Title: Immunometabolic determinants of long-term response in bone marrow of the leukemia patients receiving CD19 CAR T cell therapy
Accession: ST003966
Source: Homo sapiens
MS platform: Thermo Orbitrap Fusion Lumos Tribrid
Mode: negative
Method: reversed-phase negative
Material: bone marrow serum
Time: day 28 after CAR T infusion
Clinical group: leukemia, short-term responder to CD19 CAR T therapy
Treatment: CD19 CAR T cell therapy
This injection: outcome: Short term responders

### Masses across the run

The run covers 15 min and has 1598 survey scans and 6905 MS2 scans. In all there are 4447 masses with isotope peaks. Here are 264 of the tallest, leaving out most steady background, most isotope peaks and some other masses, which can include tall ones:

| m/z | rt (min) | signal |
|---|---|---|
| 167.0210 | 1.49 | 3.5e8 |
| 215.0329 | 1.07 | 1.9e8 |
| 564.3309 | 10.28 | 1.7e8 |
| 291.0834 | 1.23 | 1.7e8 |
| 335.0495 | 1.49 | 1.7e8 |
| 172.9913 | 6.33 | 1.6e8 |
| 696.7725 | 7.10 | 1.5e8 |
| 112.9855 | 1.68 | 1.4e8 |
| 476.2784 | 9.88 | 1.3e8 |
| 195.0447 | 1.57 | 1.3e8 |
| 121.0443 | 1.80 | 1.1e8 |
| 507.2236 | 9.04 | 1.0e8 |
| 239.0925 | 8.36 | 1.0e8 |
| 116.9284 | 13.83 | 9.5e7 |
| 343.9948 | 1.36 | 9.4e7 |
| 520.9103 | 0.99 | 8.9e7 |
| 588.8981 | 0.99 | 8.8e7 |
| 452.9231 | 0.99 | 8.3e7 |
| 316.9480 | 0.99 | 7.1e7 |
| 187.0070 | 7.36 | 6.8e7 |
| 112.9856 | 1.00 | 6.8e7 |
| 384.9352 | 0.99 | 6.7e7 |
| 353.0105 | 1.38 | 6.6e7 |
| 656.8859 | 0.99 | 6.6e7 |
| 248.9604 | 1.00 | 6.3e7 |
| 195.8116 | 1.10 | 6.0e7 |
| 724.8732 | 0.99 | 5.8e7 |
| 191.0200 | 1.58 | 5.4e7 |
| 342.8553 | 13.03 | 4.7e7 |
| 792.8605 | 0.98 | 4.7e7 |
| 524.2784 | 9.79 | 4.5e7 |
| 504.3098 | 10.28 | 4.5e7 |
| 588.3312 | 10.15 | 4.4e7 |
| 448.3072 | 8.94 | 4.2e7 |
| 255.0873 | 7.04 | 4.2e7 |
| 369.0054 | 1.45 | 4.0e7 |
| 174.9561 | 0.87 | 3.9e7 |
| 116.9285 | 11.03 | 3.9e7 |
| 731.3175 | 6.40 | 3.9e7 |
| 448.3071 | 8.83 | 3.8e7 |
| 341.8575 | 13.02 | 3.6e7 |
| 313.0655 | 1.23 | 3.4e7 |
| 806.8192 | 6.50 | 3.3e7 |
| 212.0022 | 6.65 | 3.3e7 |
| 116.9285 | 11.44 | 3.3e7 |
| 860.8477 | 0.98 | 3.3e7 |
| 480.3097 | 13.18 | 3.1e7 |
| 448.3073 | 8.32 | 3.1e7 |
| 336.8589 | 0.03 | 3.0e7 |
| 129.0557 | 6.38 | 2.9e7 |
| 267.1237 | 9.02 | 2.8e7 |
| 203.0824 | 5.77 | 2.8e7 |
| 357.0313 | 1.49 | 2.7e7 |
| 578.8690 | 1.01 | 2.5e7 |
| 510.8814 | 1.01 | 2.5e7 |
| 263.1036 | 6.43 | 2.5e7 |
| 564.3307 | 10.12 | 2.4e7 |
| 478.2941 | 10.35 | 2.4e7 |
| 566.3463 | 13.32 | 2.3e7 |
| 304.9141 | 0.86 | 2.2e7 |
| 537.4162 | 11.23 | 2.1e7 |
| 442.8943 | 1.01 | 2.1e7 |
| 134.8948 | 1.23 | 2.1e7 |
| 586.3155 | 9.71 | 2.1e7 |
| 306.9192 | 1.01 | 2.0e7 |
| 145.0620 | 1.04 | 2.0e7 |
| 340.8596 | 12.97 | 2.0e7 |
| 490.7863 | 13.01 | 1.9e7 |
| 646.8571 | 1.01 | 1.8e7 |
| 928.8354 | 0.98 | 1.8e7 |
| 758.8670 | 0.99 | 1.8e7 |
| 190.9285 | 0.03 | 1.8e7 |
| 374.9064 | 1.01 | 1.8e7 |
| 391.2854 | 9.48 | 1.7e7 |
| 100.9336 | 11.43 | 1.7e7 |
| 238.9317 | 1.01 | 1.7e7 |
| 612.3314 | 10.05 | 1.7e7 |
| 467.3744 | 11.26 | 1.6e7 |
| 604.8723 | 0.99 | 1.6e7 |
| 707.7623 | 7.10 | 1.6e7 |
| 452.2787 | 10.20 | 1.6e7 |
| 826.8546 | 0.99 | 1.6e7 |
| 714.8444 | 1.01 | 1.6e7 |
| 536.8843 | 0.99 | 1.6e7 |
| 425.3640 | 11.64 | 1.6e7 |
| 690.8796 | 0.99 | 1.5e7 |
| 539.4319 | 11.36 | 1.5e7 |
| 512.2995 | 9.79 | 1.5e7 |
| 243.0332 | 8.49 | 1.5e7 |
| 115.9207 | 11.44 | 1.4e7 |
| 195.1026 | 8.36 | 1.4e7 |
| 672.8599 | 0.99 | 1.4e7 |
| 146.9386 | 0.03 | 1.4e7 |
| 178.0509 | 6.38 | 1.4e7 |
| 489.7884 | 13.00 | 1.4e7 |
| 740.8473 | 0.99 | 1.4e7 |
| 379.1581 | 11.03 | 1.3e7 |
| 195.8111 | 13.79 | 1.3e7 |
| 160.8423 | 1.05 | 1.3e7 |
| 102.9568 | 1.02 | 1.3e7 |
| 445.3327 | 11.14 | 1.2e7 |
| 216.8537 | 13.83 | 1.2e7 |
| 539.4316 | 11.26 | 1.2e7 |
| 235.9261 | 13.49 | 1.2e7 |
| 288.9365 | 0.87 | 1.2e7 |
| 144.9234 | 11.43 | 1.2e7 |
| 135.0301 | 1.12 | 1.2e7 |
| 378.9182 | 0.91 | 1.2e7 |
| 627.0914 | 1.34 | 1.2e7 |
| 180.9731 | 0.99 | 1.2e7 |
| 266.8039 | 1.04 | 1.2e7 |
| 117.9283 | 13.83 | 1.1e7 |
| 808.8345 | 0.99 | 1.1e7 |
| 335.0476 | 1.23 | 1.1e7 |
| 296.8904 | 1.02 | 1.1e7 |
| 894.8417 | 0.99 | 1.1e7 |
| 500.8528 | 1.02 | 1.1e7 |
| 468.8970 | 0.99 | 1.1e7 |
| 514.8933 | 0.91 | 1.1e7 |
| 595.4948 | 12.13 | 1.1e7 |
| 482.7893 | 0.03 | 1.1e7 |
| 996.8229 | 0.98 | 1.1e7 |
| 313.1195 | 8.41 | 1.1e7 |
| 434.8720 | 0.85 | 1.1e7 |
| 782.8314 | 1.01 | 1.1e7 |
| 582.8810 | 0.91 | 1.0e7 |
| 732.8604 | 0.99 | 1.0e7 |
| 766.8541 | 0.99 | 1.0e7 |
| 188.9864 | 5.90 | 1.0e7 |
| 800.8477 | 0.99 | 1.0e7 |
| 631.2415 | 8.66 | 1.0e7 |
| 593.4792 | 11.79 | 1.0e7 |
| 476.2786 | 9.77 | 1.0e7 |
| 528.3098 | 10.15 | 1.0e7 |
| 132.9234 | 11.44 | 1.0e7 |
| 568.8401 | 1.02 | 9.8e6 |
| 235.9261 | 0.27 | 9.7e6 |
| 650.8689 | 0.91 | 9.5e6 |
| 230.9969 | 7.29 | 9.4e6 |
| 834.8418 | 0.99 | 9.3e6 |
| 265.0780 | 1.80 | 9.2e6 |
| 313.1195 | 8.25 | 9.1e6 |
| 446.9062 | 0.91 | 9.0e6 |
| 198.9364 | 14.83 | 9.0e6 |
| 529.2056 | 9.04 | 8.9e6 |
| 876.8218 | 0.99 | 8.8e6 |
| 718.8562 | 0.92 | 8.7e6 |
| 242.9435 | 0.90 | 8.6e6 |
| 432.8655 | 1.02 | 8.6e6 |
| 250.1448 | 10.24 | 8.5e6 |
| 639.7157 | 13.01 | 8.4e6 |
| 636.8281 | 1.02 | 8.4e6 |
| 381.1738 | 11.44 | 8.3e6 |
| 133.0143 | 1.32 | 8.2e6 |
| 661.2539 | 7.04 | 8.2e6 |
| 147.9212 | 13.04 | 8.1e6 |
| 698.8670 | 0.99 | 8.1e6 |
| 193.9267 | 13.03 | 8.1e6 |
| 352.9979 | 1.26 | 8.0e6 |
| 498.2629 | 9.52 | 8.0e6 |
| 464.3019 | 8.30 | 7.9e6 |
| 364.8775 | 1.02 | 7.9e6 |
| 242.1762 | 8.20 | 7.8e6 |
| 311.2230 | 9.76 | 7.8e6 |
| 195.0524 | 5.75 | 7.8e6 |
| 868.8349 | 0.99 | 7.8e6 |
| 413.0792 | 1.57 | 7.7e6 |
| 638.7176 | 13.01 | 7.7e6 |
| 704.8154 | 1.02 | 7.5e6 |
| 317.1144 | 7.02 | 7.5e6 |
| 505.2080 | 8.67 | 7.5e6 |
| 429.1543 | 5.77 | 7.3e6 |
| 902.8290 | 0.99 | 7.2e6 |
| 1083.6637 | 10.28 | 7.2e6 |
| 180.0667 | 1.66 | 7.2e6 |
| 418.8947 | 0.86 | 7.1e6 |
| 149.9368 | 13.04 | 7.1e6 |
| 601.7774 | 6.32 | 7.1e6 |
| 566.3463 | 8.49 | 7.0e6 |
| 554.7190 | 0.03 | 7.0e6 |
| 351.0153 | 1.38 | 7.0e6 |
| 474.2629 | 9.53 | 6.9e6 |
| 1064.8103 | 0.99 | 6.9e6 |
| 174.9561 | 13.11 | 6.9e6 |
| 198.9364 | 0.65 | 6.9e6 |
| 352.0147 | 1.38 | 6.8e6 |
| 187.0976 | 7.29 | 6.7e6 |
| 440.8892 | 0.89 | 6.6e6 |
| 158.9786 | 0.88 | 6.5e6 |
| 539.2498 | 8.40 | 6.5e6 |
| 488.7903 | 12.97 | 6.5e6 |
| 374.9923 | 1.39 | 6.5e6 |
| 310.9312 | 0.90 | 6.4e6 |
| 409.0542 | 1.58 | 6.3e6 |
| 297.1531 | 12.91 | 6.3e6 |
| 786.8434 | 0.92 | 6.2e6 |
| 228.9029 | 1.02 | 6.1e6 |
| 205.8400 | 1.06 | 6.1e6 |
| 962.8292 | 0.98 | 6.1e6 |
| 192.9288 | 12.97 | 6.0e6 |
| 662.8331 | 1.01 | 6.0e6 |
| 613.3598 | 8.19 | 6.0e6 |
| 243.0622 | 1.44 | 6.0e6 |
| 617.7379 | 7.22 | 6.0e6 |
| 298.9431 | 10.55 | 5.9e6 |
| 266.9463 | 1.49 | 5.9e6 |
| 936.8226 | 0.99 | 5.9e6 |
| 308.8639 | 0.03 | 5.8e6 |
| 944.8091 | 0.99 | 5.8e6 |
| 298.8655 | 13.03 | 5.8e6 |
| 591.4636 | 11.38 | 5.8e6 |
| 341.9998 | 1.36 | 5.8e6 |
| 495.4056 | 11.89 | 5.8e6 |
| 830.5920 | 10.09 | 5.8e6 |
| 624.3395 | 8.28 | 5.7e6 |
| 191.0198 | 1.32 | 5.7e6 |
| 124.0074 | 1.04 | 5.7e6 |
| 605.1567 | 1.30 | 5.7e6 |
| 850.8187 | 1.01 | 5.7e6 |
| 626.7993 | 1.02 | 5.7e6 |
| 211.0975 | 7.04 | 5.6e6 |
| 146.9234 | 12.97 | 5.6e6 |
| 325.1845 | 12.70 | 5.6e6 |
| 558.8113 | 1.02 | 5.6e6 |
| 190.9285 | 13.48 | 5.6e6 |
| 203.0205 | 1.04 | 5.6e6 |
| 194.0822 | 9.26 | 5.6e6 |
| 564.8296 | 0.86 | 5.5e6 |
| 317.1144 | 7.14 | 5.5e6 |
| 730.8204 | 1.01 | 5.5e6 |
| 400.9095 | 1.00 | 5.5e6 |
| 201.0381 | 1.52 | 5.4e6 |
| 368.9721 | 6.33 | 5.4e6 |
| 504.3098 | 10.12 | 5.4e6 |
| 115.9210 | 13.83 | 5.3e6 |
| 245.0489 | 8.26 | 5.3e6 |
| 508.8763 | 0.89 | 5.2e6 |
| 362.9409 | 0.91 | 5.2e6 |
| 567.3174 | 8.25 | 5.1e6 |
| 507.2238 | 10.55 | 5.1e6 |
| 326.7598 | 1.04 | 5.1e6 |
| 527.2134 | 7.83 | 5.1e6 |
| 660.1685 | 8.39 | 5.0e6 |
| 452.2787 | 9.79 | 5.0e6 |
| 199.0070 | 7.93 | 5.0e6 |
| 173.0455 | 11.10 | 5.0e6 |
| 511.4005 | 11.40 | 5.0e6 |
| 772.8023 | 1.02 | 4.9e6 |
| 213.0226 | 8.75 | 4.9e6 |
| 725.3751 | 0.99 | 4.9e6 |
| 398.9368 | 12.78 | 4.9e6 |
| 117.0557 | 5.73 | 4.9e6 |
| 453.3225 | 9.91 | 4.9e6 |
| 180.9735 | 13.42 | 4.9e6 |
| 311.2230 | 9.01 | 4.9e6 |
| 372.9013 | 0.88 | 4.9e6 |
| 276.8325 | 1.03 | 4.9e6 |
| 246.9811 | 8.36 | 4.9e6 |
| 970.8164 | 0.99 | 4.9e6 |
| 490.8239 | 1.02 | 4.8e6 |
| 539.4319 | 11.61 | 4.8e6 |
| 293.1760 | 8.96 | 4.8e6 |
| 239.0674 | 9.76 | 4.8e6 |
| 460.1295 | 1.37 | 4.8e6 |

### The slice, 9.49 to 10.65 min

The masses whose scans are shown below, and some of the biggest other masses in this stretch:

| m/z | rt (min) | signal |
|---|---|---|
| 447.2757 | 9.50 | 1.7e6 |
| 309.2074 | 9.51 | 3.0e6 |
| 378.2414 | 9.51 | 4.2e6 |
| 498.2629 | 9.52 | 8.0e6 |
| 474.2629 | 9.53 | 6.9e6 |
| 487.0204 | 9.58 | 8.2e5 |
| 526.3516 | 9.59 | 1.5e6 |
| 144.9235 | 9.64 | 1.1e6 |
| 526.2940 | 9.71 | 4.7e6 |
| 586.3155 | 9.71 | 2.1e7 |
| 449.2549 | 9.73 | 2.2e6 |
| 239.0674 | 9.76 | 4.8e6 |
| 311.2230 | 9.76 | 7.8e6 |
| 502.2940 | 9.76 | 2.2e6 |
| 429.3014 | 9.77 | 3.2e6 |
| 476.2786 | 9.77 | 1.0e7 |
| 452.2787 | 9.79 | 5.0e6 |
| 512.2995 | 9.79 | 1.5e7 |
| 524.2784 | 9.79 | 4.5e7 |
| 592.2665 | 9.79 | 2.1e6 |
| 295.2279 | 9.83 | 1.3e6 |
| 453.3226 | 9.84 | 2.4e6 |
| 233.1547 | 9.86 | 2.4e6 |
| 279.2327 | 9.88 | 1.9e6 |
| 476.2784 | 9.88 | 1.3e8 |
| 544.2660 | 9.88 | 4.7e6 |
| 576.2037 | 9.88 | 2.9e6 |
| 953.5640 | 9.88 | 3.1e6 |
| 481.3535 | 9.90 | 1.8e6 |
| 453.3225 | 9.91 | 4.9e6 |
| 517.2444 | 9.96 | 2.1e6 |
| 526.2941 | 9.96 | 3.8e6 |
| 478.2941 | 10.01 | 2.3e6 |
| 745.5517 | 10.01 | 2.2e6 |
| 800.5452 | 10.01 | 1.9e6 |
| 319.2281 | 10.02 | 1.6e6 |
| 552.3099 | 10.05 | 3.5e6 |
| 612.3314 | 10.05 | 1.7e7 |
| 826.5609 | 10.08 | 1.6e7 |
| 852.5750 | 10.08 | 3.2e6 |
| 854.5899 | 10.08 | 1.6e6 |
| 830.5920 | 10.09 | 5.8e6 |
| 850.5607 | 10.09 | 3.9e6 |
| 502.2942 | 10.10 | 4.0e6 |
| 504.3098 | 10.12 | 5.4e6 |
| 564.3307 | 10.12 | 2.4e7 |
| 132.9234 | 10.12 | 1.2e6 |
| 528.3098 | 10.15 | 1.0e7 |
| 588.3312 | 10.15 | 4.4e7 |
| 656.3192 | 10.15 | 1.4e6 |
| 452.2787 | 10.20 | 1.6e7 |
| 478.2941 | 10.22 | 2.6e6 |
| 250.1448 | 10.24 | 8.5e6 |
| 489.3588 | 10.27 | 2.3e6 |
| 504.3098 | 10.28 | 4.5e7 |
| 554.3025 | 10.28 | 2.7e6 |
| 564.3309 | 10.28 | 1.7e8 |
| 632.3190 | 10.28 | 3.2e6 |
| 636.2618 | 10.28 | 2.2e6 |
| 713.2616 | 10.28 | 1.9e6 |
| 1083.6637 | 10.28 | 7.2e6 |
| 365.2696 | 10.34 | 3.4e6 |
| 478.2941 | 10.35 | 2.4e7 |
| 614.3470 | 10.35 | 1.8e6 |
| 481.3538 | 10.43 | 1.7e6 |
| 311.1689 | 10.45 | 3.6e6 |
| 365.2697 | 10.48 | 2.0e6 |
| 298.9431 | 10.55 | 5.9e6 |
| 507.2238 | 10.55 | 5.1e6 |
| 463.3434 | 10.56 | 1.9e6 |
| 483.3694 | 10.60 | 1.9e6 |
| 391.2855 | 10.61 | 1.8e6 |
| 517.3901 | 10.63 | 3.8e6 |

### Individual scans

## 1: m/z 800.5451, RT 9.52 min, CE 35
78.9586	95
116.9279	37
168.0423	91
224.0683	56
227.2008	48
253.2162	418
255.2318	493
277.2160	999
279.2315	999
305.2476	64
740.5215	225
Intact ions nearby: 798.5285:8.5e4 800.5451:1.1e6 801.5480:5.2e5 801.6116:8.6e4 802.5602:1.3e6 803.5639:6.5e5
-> phosphatidylcholine; PC 34:3; C42H78NO8P; [M+HCOO]-.
Peak assignments: 740.5215 C41H75NO8P-; 305.2476 C20H33O2-; 279.2315 C18H31O2-; 277.2160 C18H29O2-; 255.2318 C16H31O2-; 253.2162 C16H29O2-; 227.2008 C14H27O2-; 224.0683 C7H15NO5P-; 168.0423 C4H11NO4P-; 78.9586 O3P-

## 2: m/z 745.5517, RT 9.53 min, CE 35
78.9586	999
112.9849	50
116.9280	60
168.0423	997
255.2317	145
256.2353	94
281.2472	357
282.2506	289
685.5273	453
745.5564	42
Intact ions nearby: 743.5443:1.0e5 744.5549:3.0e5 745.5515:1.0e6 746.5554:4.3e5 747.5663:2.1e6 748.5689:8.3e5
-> Level 3: SM 34:2;O2 | C39H77N2O6P | [M+HCOO]-.
Peak assignments: 685.5273 C38H74N2O6P-; 281.2472 C18H33O2-; 255.2317 C16H31O2-; 168.0423 C4H11NO4P-; 78.9586 O3P-

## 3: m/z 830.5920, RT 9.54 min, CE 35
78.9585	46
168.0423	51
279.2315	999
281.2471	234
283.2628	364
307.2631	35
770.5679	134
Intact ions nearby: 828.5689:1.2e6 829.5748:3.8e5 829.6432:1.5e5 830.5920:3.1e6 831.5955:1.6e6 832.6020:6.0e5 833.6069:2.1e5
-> PC 36:2, C44H84NO8P, [M+HCOO]-; phosphatidylcholine by its class-specific fragments.
Peak assignments: 770.5679 C43H81NO8P-; 283.2628 C18H35O2-; 281.2471 C18H33O2-; 279.2315 C18H31O2-; 168.0423 C4H11NO4P-; 78.9585 O3P-

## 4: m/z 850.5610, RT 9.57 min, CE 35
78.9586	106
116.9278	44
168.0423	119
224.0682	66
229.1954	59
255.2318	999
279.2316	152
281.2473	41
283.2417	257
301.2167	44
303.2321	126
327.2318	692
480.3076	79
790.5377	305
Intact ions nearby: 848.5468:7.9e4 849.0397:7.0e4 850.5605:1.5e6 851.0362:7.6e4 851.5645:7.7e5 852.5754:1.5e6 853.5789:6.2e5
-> PC 16:0_22:6, C46H80NO8P, [M+HCOO]-; phosphatidylcholine by its class-specific fragments. Chain lengths come from the fragments; sn-positions and double-bond positions are open.
Peak assignments: 480.3076 C23H47NO7P-; 327.2318 C22H31O2-; 303.2321 C20H31O2-; 283.2417 C21H31-; 281.2473 C18H33O2-; 279.2316 C18H31O2-; 255.2318 C16H31O2-; 229.1954 C17H25-; 224.0682 C7H15NO5P-; 168.0423 C4H11NO4P-; 78.9586 O3P-

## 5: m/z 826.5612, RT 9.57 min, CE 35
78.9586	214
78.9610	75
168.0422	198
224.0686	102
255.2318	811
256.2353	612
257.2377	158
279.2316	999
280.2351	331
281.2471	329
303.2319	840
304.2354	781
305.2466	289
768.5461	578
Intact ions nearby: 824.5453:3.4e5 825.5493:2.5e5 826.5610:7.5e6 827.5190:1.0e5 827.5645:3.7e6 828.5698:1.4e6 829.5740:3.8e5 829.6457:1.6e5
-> The ion is C45H81NO10P-. (p = 0.99). Class: Glycerophospholipids.
Peak assignments: 305.2466 C20H33O2-; 303.2319 C20H31O2-; 281.2471 C18H33O2-; 279.2316 C18H31O2-; 255.2318 C16H31O2-; 224.0686 C7H15NO5P-; 168.0422 C4H11NO4P-; 78.9586 O3P-

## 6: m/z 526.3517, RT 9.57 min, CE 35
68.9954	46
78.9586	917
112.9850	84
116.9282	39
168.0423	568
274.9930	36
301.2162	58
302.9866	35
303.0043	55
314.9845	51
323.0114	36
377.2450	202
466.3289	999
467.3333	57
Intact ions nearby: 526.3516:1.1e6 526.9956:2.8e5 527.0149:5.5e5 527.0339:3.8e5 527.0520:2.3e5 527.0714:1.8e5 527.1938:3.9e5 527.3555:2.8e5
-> The ion is C25H53NO8P-. (p = 0.98).
Peak assignments: 466.3289 C23H49NO6P-; 377.2450 C19H38O5P-; 168.0423 C4H11NO4P-; 78.9586 O3P-

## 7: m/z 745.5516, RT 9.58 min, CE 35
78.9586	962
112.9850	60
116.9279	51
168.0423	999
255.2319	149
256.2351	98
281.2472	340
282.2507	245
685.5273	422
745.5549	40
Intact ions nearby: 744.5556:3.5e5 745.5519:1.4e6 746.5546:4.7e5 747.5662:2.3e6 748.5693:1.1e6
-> SM 34:2;O2, C39H77N2O6P, [M+HCOO]-; sphingomyelin by its class-specific fragments. Only the total of carbons and double bonds is known.
Peak assignments: 745.5549 precursor; 685.5273 C38H74N2O6P-; 281.2472 C18H33O2-; 255.2319 C16H31O2-; 168.0423 C4H11NO4P-; 78.9586 O3P-

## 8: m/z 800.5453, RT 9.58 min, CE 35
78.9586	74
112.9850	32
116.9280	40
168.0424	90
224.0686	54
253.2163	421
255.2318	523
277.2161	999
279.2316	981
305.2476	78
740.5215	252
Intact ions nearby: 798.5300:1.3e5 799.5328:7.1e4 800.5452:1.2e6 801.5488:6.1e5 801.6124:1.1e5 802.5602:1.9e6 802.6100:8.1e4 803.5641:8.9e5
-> phosphatidylcholine; PC 34:3; C42H78NO8P; [M+HCOO]-.
Peak assignments: 740.5215 C41H75NO8P-; 305.2476 C20H33O2-; 279.2316 C18H31O2-; 277.2161 C18H29O2-; 255.2318 C16H31O2-; 253.2163 C16H29O2-; 224.0686 C7H15NO5P-; 168.0424 C4H11NO4P-; 78.9586 O3P-

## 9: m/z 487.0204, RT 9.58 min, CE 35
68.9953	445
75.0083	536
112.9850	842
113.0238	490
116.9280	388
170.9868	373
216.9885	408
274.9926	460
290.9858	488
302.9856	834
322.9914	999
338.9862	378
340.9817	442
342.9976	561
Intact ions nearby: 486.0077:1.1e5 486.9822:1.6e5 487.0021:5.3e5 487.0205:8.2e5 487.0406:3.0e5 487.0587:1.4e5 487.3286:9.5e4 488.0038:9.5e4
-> Unknown. The spectrum may be mixed.

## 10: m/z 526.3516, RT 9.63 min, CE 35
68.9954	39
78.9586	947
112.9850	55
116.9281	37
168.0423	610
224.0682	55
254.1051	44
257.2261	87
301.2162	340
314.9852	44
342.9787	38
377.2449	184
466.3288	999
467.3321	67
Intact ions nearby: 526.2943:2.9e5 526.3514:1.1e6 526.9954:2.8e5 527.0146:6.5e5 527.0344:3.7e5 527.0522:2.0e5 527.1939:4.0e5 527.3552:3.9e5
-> Likely the lipid LPC O-16:0 (C24H52NO6P, [M+HCOO]-). (p = 0.75) The spectrum may be mixed.
Peak assignments: 466.3288 C23H49NO6P-; 377.2449 C19H38O5P-; 257.2261 C19H29-; 224.0682 C7H15NO5P-; 168.0423 C4H11NO4P-; 78.9586 O3P-

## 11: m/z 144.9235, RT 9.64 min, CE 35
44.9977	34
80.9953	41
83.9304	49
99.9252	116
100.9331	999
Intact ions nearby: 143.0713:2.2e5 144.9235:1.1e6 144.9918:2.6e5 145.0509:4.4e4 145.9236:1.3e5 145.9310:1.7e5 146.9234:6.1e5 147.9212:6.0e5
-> Likely inorganic or metal-containing ion. (p = 0.80)

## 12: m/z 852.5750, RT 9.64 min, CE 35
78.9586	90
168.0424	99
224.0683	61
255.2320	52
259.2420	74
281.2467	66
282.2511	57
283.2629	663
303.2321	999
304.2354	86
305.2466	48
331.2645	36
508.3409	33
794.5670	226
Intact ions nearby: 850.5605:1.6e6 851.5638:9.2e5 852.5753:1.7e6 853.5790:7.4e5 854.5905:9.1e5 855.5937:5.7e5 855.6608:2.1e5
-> Comes out with scan 3, and together they fit one molecule, C44H84NO8P, as [M+HCOO]- there and [M-H+HCOONa]- here. The ion is then C45H84NNaO10P-.
Peak assignments: 794.5670 C45H81NO8P-; 305.2466 C20H33O2-; 303.2321 C20H31O2-; 283.2629 C18H35O2-; 281.2467 C18H33O2-; 259.2420 C19H31-; 255.2320 C16H31O2-; 78.9586 O3P-

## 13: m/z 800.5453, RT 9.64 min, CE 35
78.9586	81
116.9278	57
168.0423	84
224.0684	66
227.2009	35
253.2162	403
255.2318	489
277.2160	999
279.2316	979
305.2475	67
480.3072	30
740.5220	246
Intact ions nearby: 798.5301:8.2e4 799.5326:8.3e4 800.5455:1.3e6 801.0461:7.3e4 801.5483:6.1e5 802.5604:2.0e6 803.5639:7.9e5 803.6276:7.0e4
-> PC 34:3, C42H78NO8P, [M+HCOO]-; phosphatidylcholine by its class-specific fragments.
Peak assignments: 305.2475 C20H33O2-; 279.2316 C18H31O2-; 277.2160 C18H29O2-; 255.2318 C16H31O2-; 253.2162 C16H29O2-; 224.0684 C7H15NO5P-; 168.0423 C4H11NO4P-; 78.9586 O3P-

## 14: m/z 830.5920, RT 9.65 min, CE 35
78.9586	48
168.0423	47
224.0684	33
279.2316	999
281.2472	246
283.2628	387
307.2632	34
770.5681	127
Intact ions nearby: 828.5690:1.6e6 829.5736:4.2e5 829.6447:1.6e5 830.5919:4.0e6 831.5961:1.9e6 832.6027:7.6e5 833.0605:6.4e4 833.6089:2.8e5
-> PC 36:2, C44H84NO8P, [M+HCOO]-; phosphatidylcholine by its class-specific fragments.
Peak assignments: 770.5681 C43H81NO8P-; 283.2628 C18H35O2-; 281.2472 C18H33O2-; 279.2316 C18H31O2-; 168.0423 C4H11NO4P-; 78.9586 O3P-

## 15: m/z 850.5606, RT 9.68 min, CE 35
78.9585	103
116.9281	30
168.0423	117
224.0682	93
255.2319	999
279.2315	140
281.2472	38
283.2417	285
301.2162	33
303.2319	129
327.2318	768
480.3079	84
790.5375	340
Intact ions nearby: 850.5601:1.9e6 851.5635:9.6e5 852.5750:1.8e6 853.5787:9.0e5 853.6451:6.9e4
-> Level 3: PC 16:0_22:6 | C46H80NO8P | [M+HCOO]-.
Peak assignments: 327.2318 C22H31O2-; 303.2319 C20H31O2-; 283.2417 C21H31-; 279.2315 C18H31O2-; 255.2319 C16H31O2-; 224.0682 C7H15NO5P-; 168.0423 C4H11NO4P-; 78.9585 O3P-

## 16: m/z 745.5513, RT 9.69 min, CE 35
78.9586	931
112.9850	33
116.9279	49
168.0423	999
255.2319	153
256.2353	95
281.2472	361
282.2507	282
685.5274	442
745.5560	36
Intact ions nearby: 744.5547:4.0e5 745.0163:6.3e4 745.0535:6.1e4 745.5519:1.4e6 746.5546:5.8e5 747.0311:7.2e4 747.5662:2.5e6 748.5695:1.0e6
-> SM 34:2;O2, C39H77N2O6P, [M+HCOO]-; sphingomyelin by its class-specific fragments.
Peak assignments: 281.2472 C18H33O2-; 255.2319 C16H31O2-; 168.0423 C4H11NO4P-; 78.9586 O3P-

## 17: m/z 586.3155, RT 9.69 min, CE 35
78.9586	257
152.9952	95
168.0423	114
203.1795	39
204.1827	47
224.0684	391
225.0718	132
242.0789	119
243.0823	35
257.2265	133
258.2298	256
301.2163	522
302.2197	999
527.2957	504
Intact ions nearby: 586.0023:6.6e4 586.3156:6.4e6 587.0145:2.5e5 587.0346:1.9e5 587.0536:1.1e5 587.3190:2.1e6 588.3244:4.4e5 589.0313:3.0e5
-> Lipid: LPC 20:5 (C28H48NO7P, [M+HCOO]-).
Peak assignments: 301.2163 C20H29O2-; 257.2265 C19H29-; 242.0789 C7H17NO6P-; 224.0684 C7H15NO5P-; 168.0423 C4H11NO4P-; 152.9952 C3H6O5P-; 78.9586 O3P-

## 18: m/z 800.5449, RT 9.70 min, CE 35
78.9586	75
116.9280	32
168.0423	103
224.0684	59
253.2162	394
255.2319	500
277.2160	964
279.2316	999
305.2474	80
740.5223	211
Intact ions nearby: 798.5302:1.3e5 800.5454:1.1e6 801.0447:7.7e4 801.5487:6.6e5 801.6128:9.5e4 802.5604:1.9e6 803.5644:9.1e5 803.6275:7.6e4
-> phosphatidylcholine; PC 34:3; C42H78NO8P; [M+HCOO]-.
Peak assignments: 305.2474 C20H33O2-; 279.2316 C18H31O2-; 277.2160 C18H29O2-; 255.2319 C16H31O2-; 253.2162 C16H29O2-; 224.0684 C7H15NO5P-; 168.0423 C4H11NO4P-; 78.9586 O3P-

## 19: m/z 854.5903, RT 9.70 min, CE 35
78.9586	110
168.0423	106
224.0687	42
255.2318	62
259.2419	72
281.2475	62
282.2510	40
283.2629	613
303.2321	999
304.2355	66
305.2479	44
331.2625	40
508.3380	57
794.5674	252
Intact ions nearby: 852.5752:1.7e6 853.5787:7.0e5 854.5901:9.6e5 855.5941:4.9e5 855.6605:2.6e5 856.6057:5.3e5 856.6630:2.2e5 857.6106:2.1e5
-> The fragments point to phosphatidylcholine: PC 18:0_20:4, C46H84NO8P, [M+HCOO]-.
Peak assignments: 794.5674 C45H81NO8P-; 508.3380 C25H51NO7P-; 305.2479 C20H33O2-; 303.2321 C20H31O2-; 283.2629 C18H35O2-; 281.2475 C18H33O2-; 259.2419 C19H31-; 255.2318 C16H31O2-; 224.0687 C7H15NO5P-; 168.0423 C4H11NO4P-; 78.9586 O3P-

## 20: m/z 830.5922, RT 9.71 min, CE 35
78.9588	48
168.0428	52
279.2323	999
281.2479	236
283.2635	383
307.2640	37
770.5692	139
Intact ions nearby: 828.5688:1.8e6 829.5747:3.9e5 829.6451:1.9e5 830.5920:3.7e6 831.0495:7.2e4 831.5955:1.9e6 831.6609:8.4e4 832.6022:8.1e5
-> [M+HCOO]- of PC 36:2, C44H84NO8P (rule-based lipid annotation).
Peak assignments: 283.2635 C18H35O2-; 281.2479 C18H33O2-; 279.2323 C18H31O2-; 168.0428 C4H11NO4P-; 78.9588 O3P-

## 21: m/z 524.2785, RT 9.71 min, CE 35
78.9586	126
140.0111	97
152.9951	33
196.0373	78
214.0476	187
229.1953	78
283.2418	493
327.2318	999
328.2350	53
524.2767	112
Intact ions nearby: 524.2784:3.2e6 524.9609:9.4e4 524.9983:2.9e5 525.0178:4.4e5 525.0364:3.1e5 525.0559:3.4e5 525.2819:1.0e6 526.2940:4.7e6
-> LPE 22:6, C27H44NO7P, [M-H]-; lysophosphatidylethanolamine by its class-specific fragments.
Peak assignments: 524.2767 precursor; 327.2318 C22H31O2-; 283.2418 C21H31-; 229.1953 C17H25-; 214.0476 C5H13NO6P-; 196.0373 C5H11NO5P-; 140.0111 C2H7NO4P-; 78.9586 O3P-

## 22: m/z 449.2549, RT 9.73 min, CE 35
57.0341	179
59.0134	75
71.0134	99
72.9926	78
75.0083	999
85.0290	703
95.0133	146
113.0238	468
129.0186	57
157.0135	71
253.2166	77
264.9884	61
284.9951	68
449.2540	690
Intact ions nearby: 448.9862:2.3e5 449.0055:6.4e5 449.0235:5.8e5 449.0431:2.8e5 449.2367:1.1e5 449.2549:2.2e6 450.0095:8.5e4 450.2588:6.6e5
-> Likely formula C25H38O7 ([M-H]-, ion C25H37O7-). (p = 0.95).
Possible structures for C25H38O7 [M-H]- (probability): CC12C=CCC1C1CCC3CC(OC4OC(C(=O)O)C(O)C(O)C4O)CCC3(C)C1CC2 (22%); other (78%)
Peak assignments: 449.2540 precursor; 253.2166 C16H29O2-; 157.0135 C6H5O5-; 129.0186 C5H5O4-; 113.0238 C5H5O3-; 95.0133 C5H3O2-; 85.0290 C4H5O2-; 75.0083 C2H3O3-; 72.9926 C2HO3-; 71.0134 C3H3O2-; 59.0134 C2H3O2-; 57.0341 C3H5O-

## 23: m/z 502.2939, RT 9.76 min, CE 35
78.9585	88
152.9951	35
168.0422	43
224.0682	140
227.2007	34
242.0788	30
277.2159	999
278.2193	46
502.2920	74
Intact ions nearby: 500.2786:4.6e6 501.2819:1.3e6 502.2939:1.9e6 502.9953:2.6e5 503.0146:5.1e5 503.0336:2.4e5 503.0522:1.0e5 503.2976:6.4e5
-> The ion is C25H45NO7P-. (p = 0.99). Class: Glycerophospholipids.
Peak assignments: 502.2920 precursor; 277.2159 C18H29O2-; 224.0682 C7H15NO5P-; 168.0422 C4H11NO4P-; 78.9585 O3P-

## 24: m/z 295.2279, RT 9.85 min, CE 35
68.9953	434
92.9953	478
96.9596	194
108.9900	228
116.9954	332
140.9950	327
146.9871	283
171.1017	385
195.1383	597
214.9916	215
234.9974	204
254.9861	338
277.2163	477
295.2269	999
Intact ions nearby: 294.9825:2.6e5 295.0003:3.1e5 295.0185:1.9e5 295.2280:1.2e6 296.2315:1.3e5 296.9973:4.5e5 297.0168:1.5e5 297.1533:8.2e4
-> The ion is C18H31O3-. Possibly formed in the source. Some main peaks are unassigned, so the spectrum may be mixed.

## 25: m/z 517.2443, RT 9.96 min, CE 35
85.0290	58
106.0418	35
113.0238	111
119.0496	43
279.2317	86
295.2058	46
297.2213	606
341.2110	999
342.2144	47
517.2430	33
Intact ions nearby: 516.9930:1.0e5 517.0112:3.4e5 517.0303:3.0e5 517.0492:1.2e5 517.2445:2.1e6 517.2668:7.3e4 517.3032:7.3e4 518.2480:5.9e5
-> Likely formula C28H38O9 ([M-H]-, ion C28H37O9-). (p = 0.98).
Peak assignments: 517.2430 precursor; 341.2110 C22H29O3-; 297.2213 C21H29O-; 295.2058 C21H27O-; 279.2317 C18H31O2-; 119.0496 C8H7O-; 113.0238 C5H5O3-; 85.0290 C4H5O2-

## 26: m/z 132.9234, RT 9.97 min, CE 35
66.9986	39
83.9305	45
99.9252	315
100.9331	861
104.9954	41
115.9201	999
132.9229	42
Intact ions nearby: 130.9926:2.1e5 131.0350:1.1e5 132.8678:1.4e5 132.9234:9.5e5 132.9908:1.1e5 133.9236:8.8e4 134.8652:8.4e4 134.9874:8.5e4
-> Likely inorganic or metal-containing ion. (p = 0.80)

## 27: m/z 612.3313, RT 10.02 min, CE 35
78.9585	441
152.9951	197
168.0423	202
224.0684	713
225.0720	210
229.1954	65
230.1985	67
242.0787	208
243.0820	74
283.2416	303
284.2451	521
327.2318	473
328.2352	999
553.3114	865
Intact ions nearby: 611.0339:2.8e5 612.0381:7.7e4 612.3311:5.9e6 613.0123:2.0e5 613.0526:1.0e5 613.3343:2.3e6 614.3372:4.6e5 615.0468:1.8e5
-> Ion formula probably C31H51NO9P-.

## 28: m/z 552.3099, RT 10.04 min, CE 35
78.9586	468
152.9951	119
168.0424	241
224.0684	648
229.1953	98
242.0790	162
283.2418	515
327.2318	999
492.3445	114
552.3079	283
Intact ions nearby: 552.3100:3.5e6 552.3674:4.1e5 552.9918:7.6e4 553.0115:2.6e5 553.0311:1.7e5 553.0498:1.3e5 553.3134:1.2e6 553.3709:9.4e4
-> The ion is C29H47NO7P-. (p = 0.97). Class: Glycerophospholipids.
Peak assignments: 552.3079 precursor; 327.2318 C22H31O2-; 283.2418 C21H31-; 242.0790 C7H17NO6P-; 229.1953 C17H25-; 224.0684 C7H15NO5P-; 168.0424 C4H11NO4P-; 152.9951 C3H6O5P-; 78.9586 O3P-

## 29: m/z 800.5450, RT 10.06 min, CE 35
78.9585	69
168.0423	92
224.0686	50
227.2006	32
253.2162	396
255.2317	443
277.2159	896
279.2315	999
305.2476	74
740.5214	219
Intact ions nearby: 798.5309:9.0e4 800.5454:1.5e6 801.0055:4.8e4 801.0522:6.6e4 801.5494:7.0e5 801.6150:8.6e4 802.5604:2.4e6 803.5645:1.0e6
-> PC 34:3, C42H78NO8P, [M+HCOO]-; phosphatidylcholine by its class-specific fragments.
Peak assignments: 740.5214 C41H75NO8P-; 305.2476 C20H33O2-; 279.2315 C18H31O2-; 277.2159 C18H29O2-; 255.2317 C16H31O2-; 253.2162 C16H29O2-; 224.0686 C7H15NO5P-; 168.0423 C4H11NO4P-; 78.9585 O3P-

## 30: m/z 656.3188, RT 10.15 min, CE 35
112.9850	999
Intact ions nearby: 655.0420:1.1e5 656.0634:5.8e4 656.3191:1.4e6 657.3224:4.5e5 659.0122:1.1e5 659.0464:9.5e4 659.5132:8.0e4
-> The ion is C30H52NNaO11P-. Another ion of the same compound would help confirm this. (p = 0.98).
Peak assignments: 112.9850 C2H2NaO4-

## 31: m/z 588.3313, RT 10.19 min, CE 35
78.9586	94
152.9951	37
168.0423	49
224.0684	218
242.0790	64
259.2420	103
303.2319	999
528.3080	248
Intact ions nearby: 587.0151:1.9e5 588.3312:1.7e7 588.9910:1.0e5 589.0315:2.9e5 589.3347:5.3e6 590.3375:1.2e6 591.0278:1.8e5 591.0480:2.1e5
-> [M+HCOO]- of LPC 20:4, C28H50NO7P (rule-based lipid annotation).
Peak assignments: 528.3080 C27H47NO7P-; 303.2319 C20H31O2-; 259.2420 C19H31-; 242.0790 C7H17NO6P-; 224.0684 C7H15NO5P-; 168.0423 C4H11NO4P-; 78.9586 O3P-

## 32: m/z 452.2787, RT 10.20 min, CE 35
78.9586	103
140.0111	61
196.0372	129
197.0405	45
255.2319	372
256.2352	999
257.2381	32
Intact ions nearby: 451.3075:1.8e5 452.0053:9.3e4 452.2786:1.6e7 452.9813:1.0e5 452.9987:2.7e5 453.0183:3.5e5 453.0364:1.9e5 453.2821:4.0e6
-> Lipid: LPE 16:0 (C21H44NO7P, [M-H]-).
Peak assignments: 255.2319 C16H31O2-; 196.0372 C5H11NO5P-; 140.0111 C2H7NO4P-; 78.9586 O3P-

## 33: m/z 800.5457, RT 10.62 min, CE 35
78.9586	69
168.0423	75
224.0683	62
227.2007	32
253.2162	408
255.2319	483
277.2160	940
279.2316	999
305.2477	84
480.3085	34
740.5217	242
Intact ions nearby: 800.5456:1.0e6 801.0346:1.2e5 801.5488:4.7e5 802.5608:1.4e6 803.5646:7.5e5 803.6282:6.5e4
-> Fragments are those of a phosphatidylcholine. Mass fits PC 34:3, C42H78NO8P, as [M+HCOO]-.
Peak assignments: 740.5217 C41H75NO8P-; 305.2477 C20H33O2-; 279.2316 C18H31O2-; 277.2160 C18H29O2-; 255.2319 C16H31O2-; 253.2162 C16H29O2-; 224.0683 C7H15NO5P-; 168.0423 C4H11NO4P-; 78.9586 O3P-

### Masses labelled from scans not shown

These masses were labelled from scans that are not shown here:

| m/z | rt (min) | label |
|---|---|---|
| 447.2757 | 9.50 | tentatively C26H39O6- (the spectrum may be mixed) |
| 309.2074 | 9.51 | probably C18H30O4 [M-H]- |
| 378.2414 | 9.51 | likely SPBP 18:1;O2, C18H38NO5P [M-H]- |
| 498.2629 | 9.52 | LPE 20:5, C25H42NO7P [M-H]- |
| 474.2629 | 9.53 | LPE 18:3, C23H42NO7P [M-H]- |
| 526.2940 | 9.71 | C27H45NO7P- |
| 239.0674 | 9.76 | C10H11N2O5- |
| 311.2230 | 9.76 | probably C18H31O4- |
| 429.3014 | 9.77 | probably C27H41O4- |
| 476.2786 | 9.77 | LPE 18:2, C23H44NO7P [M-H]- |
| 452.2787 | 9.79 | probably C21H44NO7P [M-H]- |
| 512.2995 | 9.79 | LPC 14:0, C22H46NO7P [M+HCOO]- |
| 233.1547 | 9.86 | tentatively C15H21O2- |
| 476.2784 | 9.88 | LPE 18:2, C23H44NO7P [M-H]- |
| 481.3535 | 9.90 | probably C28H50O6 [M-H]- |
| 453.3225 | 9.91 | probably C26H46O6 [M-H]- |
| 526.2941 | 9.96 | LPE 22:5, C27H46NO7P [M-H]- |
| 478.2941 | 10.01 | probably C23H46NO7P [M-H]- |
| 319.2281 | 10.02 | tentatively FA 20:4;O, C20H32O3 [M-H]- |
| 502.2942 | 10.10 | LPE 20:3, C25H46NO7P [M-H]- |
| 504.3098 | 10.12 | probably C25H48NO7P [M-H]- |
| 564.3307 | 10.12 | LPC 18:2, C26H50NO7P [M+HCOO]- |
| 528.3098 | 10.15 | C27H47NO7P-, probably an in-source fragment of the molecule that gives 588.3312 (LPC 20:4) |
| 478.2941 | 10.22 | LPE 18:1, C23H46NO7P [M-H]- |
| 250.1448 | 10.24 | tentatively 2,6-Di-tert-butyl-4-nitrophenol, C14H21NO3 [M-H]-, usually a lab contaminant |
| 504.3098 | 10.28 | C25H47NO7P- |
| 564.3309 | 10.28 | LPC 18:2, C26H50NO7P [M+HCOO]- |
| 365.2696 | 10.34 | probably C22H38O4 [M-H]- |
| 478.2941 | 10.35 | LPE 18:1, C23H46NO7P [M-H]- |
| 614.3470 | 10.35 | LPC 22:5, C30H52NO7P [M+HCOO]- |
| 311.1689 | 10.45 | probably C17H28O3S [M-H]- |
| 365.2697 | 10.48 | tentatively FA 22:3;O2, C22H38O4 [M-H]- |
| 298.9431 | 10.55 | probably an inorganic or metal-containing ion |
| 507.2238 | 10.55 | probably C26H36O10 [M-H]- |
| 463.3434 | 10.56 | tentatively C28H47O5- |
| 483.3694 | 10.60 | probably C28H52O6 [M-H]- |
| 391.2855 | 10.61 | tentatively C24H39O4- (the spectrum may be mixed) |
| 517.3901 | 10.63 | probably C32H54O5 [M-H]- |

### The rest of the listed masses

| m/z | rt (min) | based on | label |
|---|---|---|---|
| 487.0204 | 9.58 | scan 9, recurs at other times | unknown (perhaps background, or a peak's tail) |
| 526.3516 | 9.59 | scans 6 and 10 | likely LPC O-16:0, C24H52NO6P [M+HCOO]- (the spectrum may be mixed) |
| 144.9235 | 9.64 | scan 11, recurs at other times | probably an inorganic or metal-containing ion (perhaps background, or a peak's tail) |
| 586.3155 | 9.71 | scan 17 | LPC 20:5, C28H48NO7P [M+HCOO]- |
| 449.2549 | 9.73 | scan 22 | probably C25H38O7 [M-H]- |
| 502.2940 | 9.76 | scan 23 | C25H45NO7P- |
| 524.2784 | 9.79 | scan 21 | LPE 22:6, C27H44NO7P [M-H]- |
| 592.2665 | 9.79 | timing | probably [M-H+HCOONa]- of the molecule that gives 524.2784 (LPE 22:6) |
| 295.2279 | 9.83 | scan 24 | probably C18H31O3- (the spectrum may be mixed) |
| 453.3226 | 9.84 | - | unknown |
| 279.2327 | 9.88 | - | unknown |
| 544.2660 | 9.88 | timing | probably [M-H+HCOONa]- of the molecule that gives 476.2784 (LPE 18:2) |
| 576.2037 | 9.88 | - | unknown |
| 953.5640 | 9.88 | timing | probably [2M-H]- of the molecule that gives 476.2784 (LPE 18:2) |
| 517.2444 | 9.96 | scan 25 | probably C28H38O9 [M-H]- |
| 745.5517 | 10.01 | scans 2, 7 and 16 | SM 34:2;O2, C39H77N2O6P [M+HCOO]- |
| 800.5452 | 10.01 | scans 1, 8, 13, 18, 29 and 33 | PC 34:3, C42H78NO8P [M+HCOO]- |
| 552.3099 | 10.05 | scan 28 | C29H47NO7P- |
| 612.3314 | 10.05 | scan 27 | tentatively C31H51NO9P- |
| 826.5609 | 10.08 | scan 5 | C45H81NO10P- |
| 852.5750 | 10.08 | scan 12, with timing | probably [M-H+HCOONa]- of the molecule that gives 830.5920 (PC 36:2) |
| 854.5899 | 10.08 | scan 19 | PC 18:0_20:4, C46H84NO8P [M+HCOO]- |
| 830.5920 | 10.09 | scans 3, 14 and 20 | PC 36:2, C44H84NO8P [M+HCOO]- |
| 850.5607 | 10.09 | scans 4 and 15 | PC 16:0_22:6, C46H80NO8P [M+HCOO]- |
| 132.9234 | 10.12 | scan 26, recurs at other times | probably an inorganic or metal-containing ion (perhaps background, or a peak's tail) |
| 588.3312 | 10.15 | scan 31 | LPC 20:4, C28H50NO7P [M+HCOO]- |
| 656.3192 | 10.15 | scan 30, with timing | probably [M+HCOO+HCOONa]- of the molecule that gives 588.3312 (LPC 20:4) |
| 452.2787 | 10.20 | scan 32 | LPE 16:0, C21H44NO7P [M-H]- |
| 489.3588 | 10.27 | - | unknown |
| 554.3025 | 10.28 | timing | probably [M+Cl]- of the molecule that gives 564.3309 (LPC 18:2) |
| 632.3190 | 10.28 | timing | probably [M+HCOO+HCOONa]- of the molecule that gives 564.3309 (LPC 18:2) |
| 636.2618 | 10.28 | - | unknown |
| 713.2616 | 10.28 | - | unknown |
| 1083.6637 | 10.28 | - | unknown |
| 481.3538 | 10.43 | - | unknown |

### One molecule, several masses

- At 9.79 min, 2 masses probably come from one molecule, LPE 22:6 (C27H44NO7P): 524.2784 [M-H]- and 592.2665 [M-H+HCOONa]-.
- At 9.88 min, 3 masses probably come from one molecule, LPE 18:2 (C23H44NO7P): 476.2784 [M-H]-, 544.2660 [M-H+HCOONa]- and 953.5640 [2M-H]-.
- At 10.09 min, 2 masses probably come from one molecule, PC 36:2 (C44H84NO8P): 830.5920 [M+HCOO]- and 852.5750 [M-H+HCOONa]-.
- At 10.15 min, 3 masses probably come from one molecule, LPC 20:4 (C28H50NO7P): 588.3312 [M+HCOO]-, 656.3192 [M+HCOO+HCOONa]- and 528.3098 fragment.
- At 10.28 min, 3 masses probably come from one molecule, LPC 18:2 (C26H50NO7P): 564.3309 [M+HCOO]-, 554.3025 [M+Cl]- and 632.3190 [M+HCOO+HCOONa]-.